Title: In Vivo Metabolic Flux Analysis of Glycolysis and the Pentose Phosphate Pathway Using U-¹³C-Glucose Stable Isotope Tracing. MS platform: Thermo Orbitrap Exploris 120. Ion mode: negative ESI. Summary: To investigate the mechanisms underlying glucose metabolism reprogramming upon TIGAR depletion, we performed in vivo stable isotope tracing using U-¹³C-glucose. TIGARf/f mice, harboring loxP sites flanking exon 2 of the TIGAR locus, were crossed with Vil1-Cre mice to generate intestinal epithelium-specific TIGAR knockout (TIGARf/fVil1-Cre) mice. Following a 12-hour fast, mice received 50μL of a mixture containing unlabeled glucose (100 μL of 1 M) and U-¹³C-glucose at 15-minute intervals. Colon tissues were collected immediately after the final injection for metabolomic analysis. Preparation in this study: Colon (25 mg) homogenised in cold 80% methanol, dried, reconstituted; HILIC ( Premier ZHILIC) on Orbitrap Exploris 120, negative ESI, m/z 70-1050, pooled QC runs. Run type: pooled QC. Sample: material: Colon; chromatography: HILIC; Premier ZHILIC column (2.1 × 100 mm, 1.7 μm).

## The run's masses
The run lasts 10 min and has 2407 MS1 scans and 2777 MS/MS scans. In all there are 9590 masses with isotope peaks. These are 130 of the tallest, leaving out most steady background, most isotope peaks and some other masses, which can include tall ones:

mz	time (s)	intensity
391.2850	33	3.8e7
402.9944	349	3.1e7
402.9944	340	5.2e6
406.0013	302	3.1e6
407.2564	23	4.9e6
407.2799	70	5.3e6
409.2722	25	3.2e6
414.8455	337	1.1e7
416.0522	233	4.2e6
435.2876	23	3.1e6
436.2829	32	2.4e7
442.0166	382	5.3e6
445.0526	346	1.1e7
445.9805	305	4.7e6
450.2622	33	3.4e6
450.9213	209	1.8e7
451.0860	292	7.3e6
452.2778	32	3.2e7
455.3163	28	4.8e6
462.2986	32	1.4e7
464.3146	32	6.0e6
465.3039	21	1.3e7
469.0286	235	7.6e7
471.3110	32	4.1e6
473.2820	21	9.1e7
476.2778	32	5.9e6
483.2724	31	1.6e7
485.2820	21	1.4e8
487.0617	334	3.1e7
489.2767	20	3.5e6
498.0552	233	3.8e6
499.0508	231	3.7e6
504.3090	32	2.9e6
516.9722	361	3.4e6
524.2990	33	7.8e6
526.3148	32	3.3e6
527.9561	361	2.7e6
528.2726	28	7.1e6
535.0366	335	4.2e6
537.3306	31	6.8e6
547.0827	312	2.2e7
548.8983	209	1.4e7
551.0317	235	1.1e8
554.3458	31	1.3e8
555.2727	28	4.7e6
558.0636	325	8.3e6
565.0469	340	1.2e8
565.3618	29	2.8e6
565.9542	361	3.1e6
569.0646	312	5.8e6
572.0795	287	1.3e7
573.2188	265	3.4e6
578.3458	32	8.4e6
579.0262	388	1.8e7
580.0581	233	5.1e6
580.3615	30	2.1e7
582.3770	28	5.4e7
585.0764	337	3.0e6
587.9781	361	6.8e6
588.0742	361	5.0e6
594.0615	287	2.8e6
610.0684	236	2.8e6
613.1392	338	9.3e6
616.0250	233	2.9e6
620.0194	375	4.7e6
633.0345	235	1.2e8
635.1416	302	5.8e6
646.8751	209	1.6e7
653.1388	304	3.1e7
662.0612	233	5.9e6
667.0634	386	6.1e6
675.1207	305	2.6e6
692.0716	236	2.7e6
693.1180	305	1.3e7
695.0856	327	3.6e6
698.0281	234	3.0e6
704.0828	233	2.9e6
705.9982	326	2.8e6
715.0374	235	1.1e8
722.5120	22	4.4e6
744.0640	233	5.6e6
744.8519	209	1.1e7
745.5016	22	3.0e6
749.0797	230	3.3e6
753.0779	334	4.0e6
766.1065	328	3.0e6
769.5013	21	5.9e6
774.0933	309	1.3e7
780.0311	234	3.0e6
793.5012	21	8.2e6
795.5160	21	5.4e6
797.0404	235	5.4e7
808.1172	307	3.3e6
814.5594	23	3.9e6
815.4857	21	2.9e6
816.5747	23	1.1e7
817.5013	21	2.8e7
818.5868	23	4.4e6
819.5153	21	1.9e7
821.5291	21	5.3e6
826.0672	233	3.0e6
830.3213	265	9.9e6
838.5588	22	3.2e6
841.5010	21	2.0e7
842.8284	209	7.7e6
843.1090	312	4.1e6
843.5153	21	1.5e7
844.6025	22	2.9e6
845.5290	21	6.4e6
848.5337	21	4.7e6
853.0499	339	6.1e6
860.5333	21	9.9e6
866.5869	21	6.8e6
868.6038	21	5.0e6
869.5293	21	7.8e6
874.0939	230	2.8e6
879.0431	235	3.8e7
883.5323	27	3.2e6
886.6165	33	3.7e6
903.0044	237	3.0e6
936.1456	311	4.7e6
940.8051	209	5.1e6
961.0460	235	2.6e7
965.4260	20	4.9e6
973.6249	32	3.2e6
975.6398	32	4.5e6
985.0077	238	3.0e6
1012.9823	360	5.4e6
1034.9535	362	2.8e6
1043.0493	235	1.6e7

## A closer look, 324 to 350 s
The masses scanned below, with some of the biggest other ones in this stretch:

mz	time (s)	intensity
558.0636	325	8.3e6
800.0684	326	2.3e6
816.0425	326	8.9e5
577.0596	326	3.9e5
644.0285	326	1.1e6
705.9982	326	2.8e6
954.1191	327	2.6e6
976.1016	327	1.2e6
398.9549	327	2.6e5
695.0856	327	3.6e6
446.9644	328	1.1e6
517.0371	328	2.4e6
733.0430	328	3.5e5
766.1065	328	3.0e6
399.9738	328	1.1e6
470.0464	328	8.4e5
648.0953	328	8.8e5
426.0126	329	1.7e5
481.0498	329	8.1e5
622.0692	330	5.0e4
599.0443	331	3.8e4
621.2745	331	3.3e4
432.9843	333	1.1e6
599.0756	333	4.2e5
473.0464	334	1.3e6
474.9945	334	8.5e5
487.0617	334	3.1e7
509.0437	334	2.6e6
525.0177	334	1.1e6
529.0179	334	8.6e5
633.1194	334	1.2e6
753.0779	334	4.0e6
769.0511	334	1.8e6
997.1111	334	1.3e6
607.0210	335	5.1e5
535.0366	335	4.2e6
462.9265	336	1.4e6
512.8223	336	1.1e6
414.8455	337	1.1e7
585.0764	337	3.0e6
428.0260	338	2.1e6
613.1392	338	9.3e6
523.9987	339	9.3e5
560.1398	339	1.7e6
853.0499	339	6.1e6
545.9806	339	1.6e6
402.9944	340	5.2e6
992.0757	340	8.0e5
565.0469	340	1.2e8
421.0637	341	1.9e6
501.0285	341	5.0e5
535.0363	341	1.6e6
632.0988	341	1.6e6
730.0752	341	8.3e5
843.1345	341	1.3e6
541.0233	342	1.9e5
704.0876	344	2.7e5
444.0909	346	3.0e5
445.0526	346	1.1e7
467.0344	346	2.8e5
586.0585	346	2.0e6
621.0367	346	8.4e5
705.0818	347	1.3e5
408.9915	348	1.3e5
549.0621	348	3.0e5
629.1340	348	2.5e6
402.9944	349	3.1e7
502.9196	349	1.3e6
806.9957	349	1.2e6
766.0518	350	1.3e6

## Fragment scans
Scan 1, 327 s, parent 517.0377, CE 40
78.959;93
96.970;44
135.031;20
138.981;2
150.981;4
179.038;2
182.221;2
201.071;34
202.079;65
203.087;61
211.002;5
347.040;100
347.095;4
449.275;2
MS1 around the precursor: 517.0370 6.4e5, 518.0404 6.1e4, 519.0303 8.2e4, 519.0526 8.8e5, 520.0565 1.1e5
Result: Ranked ion formulas (unconfirmed): C13H19N4O14P2- 0.66. If right, neutral C13H20N4O14P2, [M-H]-. If C13H19N4O14P2-: fragments: 347.040 C10H12N4O8P-, 135.031 C5H3N4O-, 96.970 H2O4P-, 78.959 O3P-.

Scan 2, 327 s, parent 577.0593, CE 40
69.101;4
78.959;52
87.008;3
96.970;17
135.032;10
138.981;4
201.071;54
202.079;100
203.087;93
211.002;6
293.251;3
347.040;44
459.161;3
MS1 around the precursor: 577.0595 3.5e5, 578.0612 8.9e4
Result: Best formula C21H23O17P as [M-H]-; not identified further.
Peaks:
- 347.040 = C16H11O9-
- 211.002 = C5H8O7P-
- 96.970 = H2O4P-
- 78.959 = O3P-

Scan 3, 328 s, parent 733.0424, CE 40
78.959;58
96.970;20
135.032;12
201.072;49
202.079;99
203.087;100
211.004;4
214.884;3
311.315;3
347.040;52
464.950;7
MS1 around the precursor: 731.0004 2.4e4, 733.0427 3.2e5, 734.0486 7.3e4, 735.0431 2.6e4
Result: Ranked ion formulas (unconfirmed): C24H23N4O19P2- 0.46.

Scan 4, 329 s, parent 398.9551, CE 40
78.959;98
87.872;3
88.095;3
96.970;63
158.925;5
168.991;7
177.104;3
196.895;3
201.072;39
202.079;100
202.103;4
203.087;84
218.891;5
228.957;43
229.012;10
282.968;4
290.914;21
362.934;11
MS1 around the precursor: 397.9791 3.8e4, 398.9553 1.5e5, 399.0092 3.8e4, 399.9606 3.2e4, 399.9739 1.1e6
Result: Likely inorganic or metal-containing ion.

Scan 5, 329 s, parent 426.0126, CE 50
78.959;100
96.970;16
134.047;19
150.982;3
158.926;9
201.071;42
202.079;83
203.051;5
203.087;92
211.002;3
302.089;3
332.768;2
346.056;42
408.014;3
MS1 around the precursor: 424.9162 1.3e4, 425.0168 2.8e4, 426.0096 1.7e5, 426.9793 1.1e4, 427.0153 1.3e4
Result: Likely Adenosine 5'-phosphosulfate, Nc1ncnc2c1ncn2C1OC(COP(=O)(O)OS(=O)(=O)O)C(O)C1O (C10H14N5O10PS, [M-H]-).

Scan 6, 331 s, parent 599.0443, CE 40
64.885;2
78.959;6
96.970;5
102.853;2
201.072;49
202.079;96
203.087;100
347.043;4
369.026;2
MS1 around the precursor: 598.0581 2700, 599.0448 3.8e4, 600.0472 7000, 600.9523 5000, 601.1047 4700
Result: C16H26ClN2O16P2-; most likely C16H26N2O16P2 as [M+Cl]-. No structure assigned. Another ion of the same compound would help confirm this.

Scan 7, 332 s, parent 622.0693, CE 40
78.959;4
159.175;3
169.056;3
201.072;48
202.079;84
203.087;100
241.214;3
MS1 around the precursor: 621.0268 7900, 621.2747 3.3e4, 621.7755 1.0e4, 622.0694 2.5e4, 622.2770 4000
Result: Ranked ion formulas (unconfirmed): C17H26N3O18P2- 0.38.

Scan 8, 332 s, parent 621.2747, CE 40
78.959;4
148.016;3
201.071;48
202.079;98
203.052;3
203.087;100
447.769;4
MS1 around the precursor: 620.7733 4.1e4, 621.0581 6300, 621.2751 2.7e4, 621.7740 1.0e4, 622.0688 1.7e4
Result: Ranked ion formulas (unconfirmed): C22H46N4O14P- 0.50. The spectrum may be mixed.

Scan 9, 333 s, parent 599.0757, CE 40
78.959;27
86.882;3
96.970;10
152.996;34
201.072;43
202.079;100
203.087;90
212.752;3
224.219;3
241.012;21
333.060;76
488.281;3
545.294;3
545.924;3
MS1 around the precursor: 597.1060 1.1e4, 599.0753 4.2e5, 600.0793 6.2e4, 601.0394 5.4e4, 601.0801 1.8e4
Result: Ranked ion formulas (unconfirmed): C19H24N2O18P- 0.29.

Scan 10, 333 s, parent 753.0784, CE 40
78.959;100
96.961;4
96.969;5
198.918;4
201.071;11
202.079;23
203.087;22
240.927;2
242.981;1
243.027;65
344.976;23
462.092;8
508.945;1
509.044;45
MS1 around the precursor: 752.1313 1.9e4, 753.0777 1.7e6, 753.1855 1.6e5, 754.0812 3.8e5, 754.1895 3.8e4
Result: Ranked ion formulas (unconfirmed): C22H31N2O23P2- 0.40.

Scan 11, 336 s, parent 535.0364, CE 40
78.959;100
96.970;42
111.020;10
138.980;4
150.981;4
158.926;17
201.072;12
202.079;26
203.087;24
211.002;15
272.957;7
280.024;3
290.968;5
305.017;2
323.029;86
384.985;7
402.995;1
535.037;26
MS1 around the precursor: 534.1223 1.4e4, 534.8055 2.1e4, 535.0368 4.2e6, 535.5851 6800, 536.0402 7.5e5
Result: [M-H]- of UDP-xylose (C14H22N2O16P2); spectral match. O=c1ccn(C2OC(COP(=O)(O)OP(=O)(O)OC3OCC(O)C(O)C3O)C(O)C2O)c(=O)[nH]1 Isomers are not excluded.
Peaks:
- 535.037 = C14H21N2O16P2- precursor
- 384.985 = C9H11N2O11P2-
- 323.029 = C9H12N2O9P-
- 305.017 = C9H10N2O8P-
- 290.968 = C5H9O10P2-
- 272.957 = C5H7O9P2-
- 211.002 = C5H8O7P-
- 150.981 = C3H4O5P-
- 138.980 = C2H4O5P-
- 111.020 = C4H3N2O2-
- 96.970 = H2O4P-
- 78.959 = O3P-

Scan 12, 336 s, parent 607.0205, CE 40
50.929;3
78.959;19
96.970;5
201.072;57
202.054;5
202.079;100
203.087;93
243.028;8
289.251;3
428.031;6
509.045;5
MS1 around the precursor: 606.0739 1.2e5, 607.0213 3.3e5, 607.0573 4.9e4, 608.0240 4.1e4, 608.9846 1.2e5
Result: Ranked ion formulas (unconfirmed): C16H21N2O19P2- 0.16.

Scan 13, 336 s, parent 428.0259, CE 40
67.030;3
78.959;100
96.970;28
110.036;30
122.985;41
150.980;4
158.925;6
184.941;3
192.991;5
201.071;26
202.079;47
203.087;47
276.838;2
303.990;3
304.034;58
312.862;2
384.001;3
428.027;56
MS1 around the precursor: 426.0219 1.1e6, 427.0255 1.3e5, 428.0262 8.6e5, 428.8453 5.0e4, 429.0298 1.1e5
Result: C11H16N3O11P2-; most likely C11H17N3O11P2 as [M-H]-. No structure assigned.
Peaks:
- 428.027 = C11H16N3O11P2- precursor
- 304.034 = C9H11N3O7P-
- 192.991 = C5H6O6P-
- 150.980 = C3H4O5P-
- 122.985 = C2H4O4P-
- 110.036 = C4H4N3O-
- 96.970 = H2O4P-
- 78.959 = O3P-
Chance of each structure for C11H17N3O11P2 [M-H]-:
- C=COP(=O)(O)OP(=O)(O)OCC1OC(n2ccc(N)nc2=O)C(O)C1O (in silico), p=0.22
- not listed, p=0.78

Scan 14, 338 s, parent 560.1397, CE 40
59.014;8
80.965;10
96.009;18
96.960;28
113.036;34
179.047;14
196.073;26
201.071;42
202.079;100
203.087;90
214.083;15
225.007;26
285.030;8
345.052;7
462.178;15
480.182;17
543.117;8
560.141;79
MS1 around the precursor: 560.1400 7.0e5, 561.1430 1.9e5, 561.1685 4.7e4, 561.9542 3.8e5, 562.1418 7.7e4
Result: The ion is best explained as C18H30N3O15S-.
Peaks:
- 560.141 = C18H30N3O15S- precursor
- 480.182 = C18H30N3O12- (SO3 lost)
- 225.007 = C6H9O7S-
- 214.083 = C8H12N3O4-
- 196.073 = C8H10N3O3-
- 179.047 = C8H7N2O3-
- 113.036 = C4H5N2O2-
- 96.960 = HO4S-
- 96.009 = C4H2NO2-
- 80.965 = HO3S-
- 59.014 = C2H3O2-

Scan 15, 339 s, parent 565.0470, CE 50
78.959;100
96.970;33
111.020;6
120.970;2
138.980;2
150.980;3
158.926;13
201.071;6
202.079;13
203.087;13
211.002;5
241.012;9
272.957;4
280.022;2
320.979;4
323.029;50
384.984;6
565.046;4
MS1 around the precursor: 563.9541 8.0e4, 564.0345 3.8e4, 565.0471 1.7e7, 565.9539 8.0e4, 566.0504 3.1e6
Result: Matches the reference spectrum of Uridine diphosphate glucose. Formula C15H24N2O17P2, ion [M-H]-, structure O=c1ccn(C2OC(COP(=O)(O)OP(=O)(O)OC3OC(CO)C(O)C(O)C3O)C(O)C2O)c(=O)[nH]1. Stereochemistry is not determined.
Peaks:
- 565.046 = C15H23N2O17P2- precursor
- 384.984 = C9H11N2O11P2-
- 323.029 = C9H12N2O9P-
- 320.979 = C6H11O11P2-
- 272.957 = C5H7O9P2-
- 241.012 = C6H10O8P-
- 211.002 = C5H8O7P-
- 150.980 = C3H4O5P-
- 138.980 = C2H4O5P-
- 120.970 = C2H2O4P-
- 111.020 = C4H3N2O2-
- 96.970 = H2O4P-
- 78.959 = O3P-

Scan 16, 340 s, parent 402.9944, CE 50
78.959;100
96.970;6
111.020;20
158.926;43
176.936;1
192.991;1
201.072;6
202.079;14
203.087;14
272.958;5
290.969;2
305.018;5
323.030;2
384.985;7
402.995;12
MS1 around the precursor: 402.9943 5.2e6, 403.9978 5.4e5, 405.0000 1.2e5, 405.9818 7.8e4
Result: Neutral formula C9H14N2O12P2 ([M-H]-); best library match Uridine 5'-diphosphate, SMILES O=c1ccn(C2OC(COP(=O)(O)OP(=O)(O)O)C(O)C2O)c(=O)[nH]1. A positional isomer or stereoisomer could give the same spectrum.
Peaks:
- 402.995 = C9H13N2O12P2- precursor
- 384.985 = C9H11N2O11P2- (H2O lost)
- 305.018 = C9H10N2O8P- (*P(=O)(O)OCC1OC(n2ccc(=O)[nH]c2=O)C(O)C1O)
- 272.958 = C5H7O9P2-
- 111.020 = C4H3N2O2- (*n1ccc(=O)[nH]c1=O)
- 96.970 = H2O4P- dihydrogen phosphate
- 78.959 = O3P- metaphosphate

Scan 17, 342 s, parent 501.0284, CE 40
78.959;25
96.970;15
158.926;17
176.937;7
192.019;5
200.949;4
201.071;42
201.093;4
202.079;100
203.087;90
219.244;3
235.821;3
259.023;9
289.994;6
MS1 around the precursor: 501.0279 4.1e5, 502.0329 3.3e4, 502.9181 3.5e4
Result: Likely copper adduct ion: CuC11H23N4O12Cl-.

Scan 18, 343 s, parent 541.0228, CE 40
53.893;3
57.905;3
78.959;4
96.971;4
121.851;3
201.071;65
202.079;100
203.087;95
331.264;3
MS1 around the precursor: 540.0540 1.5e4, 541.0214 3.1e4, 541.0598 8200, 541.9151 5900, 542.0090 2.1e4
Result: Ranked ion formulas (unconfirmed): C17H18O18P- 0.53. If right, neutral C17H19O18P, [M-H]-.

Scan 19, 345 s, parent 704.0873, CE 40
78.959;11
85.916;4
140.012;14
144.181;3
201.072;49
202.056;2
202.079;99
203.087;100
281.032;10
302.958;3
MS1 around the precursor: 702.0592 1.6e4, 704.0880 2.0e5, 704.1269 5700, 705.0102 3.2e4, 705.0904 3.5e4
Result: Ranked ion formulas (unconfirmed): C24H28ClFNO20- 0.69; C37H24NO10P2- 0.30. If C24H28ClFNO20-: assigned product ions: 281.032 C9H10FO9-, 140.012 C3H7ClNO3-, 78.959 CClO2-.

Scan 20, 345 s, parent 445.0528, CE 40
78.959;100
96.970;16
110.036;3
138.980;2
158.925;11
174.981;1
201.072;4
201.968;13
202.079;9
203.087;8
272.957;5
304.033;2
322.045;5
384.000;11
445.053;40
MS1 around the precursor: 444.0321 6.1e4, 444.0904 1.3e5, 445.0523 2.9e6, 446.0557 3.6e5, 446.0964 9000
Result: C11H20N4O11P2, seen as [M-H]-. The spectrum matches Cdp-ethanolamine, NCCOP(=O)(O)OP(=O)(O)OCC1OC(n2ccc(N)nc2=O)C(O)C1O (MSI level 2). Stereochemistry is not determined.
Peaks:
- 445.053 = C11H19N4O11P2- precursor
- 384.000 = C9H12N3O10P2- (*P(=O)(O)OP(=O)(O)OCC1OC(n2ccc(N)nc2=O)C(O)C1O)
- 322.045 = C9H13N3O8P- (*OP(=O)(O)OCC1OC(n2ccc(N)nc2=O)C(O)C1O)
- 272.957 = C5H7O9P2-
- 201.968 = C2H6NO6P2-
- 138.980 = C2H4O5P-
- 110.036 = C4H4N3O- (*n1ccc(N)nc1=O)
- 96.970 = H2O4P- dihydrogen phosphate
- 78.959 = O3P- metaphosphate

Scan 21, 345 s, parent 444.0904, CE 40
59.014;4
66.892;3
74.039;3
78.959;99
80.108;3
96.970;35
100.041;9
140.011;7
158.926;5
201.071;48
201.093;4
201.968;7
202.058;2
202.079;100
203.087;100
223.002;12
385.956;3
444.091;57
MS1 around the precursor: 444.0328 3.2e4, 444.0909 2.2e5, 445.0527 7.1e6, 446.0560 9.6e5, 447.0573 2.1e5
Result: No annotation.

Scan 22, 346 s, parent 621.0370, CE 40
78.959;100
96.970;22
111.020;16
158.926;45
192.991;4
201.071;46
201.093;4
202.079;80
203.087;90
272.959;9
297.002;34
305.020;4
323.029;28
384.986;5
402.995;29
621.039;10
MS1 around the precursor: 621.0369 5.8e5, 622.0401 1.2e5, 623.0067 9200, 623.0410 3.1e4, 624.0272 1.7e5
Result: Composition C17H23N2O19P2-; not identified further. Likely class: Pyrimidine nucleotides.
Peaks:
- 621.039 = C17H23N2O19P2- precursor
- 402.995 = C9H13N2O12P2-
- 323.029 = C9H12N2O9P-
- 297.002 = C8H10O10P-
- 192.991 = C5H6O6P-
- 111.020 = C4H3N2O2-
- 96.970 = H2O4P-
- 78.959 = O3P-

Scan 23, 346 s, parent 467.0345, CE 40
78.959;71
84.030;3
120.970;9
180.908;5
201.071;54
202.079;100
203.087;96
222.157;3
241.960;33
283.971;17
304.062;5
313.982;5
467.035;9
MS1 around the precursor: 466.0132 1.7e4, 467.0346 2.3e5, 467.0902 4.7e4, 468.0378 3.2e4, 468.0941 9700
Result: Elutes with scan 20, and the two masses fit one molecule, C11H20N4O11P2, as [M-H]- there and [M+Na-2H]- here. Likely Cdp-ethanolamine, NCCOP(=O)(O)OP(=O)(O)OCC1OC(n2ccc(N)nc2=O)C(O)C1O (C11H20N4O11P2, [M+Na-2H]-). Another ion of the same compound would help confirm this.
Peaks:
- 467.035 = C11H18N4NaO11P2- precursor
- 120.970 = C2H2O4P-
- 78.959 = O3P- metaphosphate

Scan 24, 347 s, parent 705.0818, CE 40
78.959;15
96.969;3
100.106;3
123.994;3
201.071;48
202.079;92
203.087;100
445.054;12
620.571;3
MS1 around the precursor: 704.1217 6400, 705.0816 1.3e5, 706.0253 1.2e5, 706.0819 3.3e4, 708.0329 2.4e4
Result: Ranked ion formulas (unconfirmed): C25H26N2O20P- 0.26.

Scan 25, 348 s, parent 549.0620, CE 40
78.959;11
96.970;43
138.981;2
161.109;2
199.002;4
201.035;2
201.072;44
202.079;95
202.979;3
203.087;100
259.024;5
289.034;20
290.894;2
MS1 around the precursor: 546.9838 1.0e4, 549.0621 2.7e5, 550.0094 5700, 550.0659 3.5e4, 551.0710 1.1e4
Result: Ranked ion formulas (unconfirmed): C14H23N4O15P2- 0.56. If right, neutral C14H24N4O15P2, [M-H]-. If C14H23N4O15P2-: assigned product ions: 289.034 C8H10N4O6P-, 259.024 C7H8N4O5P-, 96.970 H2O4P-, 78.959 O3P-.

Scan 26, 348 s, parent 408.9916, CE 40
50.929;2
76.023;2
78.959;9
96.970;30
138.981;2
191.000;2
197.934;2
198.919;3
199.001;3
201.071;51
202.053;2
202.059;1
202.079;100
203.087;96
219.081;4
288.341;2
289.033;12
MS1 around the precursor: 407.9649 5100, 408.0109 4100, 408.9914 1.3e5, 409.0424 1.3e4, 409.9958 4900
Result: Best ion formula, uncertain: C7H16NaO14P2-. Another ion of the same compound would help confirm this. Much of the strong signal is not assigned to this ion.

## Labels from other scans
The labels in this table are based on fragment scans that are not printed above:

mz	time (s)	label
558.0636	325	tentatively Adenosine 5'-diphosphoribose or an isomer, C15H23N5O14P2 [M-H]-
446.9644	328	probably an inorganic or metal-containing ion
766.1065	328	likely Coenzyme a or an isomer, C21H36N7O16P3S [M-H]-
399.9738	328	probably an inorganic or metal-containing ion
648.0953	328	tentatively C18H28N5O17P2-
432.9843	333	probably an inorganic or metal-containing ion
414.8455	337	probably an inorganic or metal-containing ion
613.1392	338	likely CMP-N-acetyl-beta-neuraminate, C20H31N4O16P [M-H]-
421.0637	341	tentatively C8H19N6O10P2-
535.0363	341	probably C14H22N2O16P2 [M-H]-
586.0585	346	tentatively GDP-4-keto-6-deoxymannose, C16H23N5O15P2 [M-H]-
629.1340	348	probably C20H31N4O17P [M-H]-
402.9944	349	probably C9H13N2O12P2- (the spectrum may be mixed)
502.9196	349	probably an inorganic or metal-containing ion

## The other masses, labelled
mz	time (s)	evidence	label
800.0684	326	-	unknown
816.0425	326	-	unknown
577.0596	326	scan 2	probably C21H23O17P [M-H]-
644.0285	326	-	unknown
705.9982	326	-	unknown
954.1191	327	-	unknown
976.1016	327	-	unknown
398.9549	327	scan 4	probably an inorganic or metal-containing ion
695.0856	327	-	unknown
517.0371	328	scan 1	unknown
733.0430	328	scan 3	unknown
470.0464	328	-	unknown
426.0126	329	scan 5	likely Adenosine 5'-phosphosulfate, C10H14N5O10PS [M-H]-
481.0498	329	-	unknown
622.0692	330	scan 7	unknown
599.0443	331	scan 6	probably C16H26N2O16P2 [M+Cl]-
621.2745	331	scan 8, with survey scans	probably an isotope peak of 620.7731
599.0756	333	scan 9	unknown
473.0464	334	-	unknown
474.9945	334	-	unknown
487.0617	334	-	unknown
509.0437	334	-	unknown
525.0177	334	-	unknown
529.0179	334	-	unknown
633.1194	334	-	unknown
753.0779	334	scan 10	unknown
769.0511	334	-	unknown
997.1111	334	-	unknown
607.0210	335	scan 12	unknown
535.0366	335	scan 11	putatively UDP-xylose or an isomer, C14H22N2O16P2 [M-H]-
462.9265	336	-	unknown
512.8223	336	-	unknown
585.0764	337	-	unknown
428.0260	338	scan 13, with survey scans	probably an isotope peak of 426.0216, and not the ion that its scan alone suggests
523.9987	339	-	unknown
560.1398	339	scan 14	C18H30N3O15S-
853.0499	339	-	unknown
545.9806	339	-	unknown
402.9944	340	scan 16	putatively Uridine 5'-diphosphate, C9H14N2O12P2 [M-H]-
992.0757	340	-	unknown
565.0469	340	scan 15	putatively Uridine diphosphate glucose or an isomer, C15H24N2O17P2 [M-H]-
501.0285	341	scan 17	probably a copper adduct ion
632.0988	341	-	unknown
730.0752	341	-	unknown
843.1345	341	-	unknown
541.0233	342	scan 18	unknown
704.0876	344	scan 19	unknown
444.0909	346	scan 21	unknown
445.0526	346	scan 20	putatively Cdp-ethanolamine, C11H20N4O11P2 [M-H]-
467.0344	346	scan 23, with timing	probably [M+Na-2H]- of the molecule that gives 445.0526 (putatively Cdp-ethanolamine)
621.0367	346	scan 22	C17H23N2O19P2-
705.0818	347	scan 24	unknown
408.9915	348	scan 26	tentatively C7H16NaO14P2- (the spectrum may be mixed)
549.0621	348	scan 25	unknown
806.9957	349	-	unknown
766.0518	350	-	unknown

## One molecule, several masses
- At 346 s, 2 masses probably come from one molecule, putatively Cdp-ethanolamine (C11H20N4O11P2): 445.0526 [M-H]- and 467.0344 [M+Na-2H]-.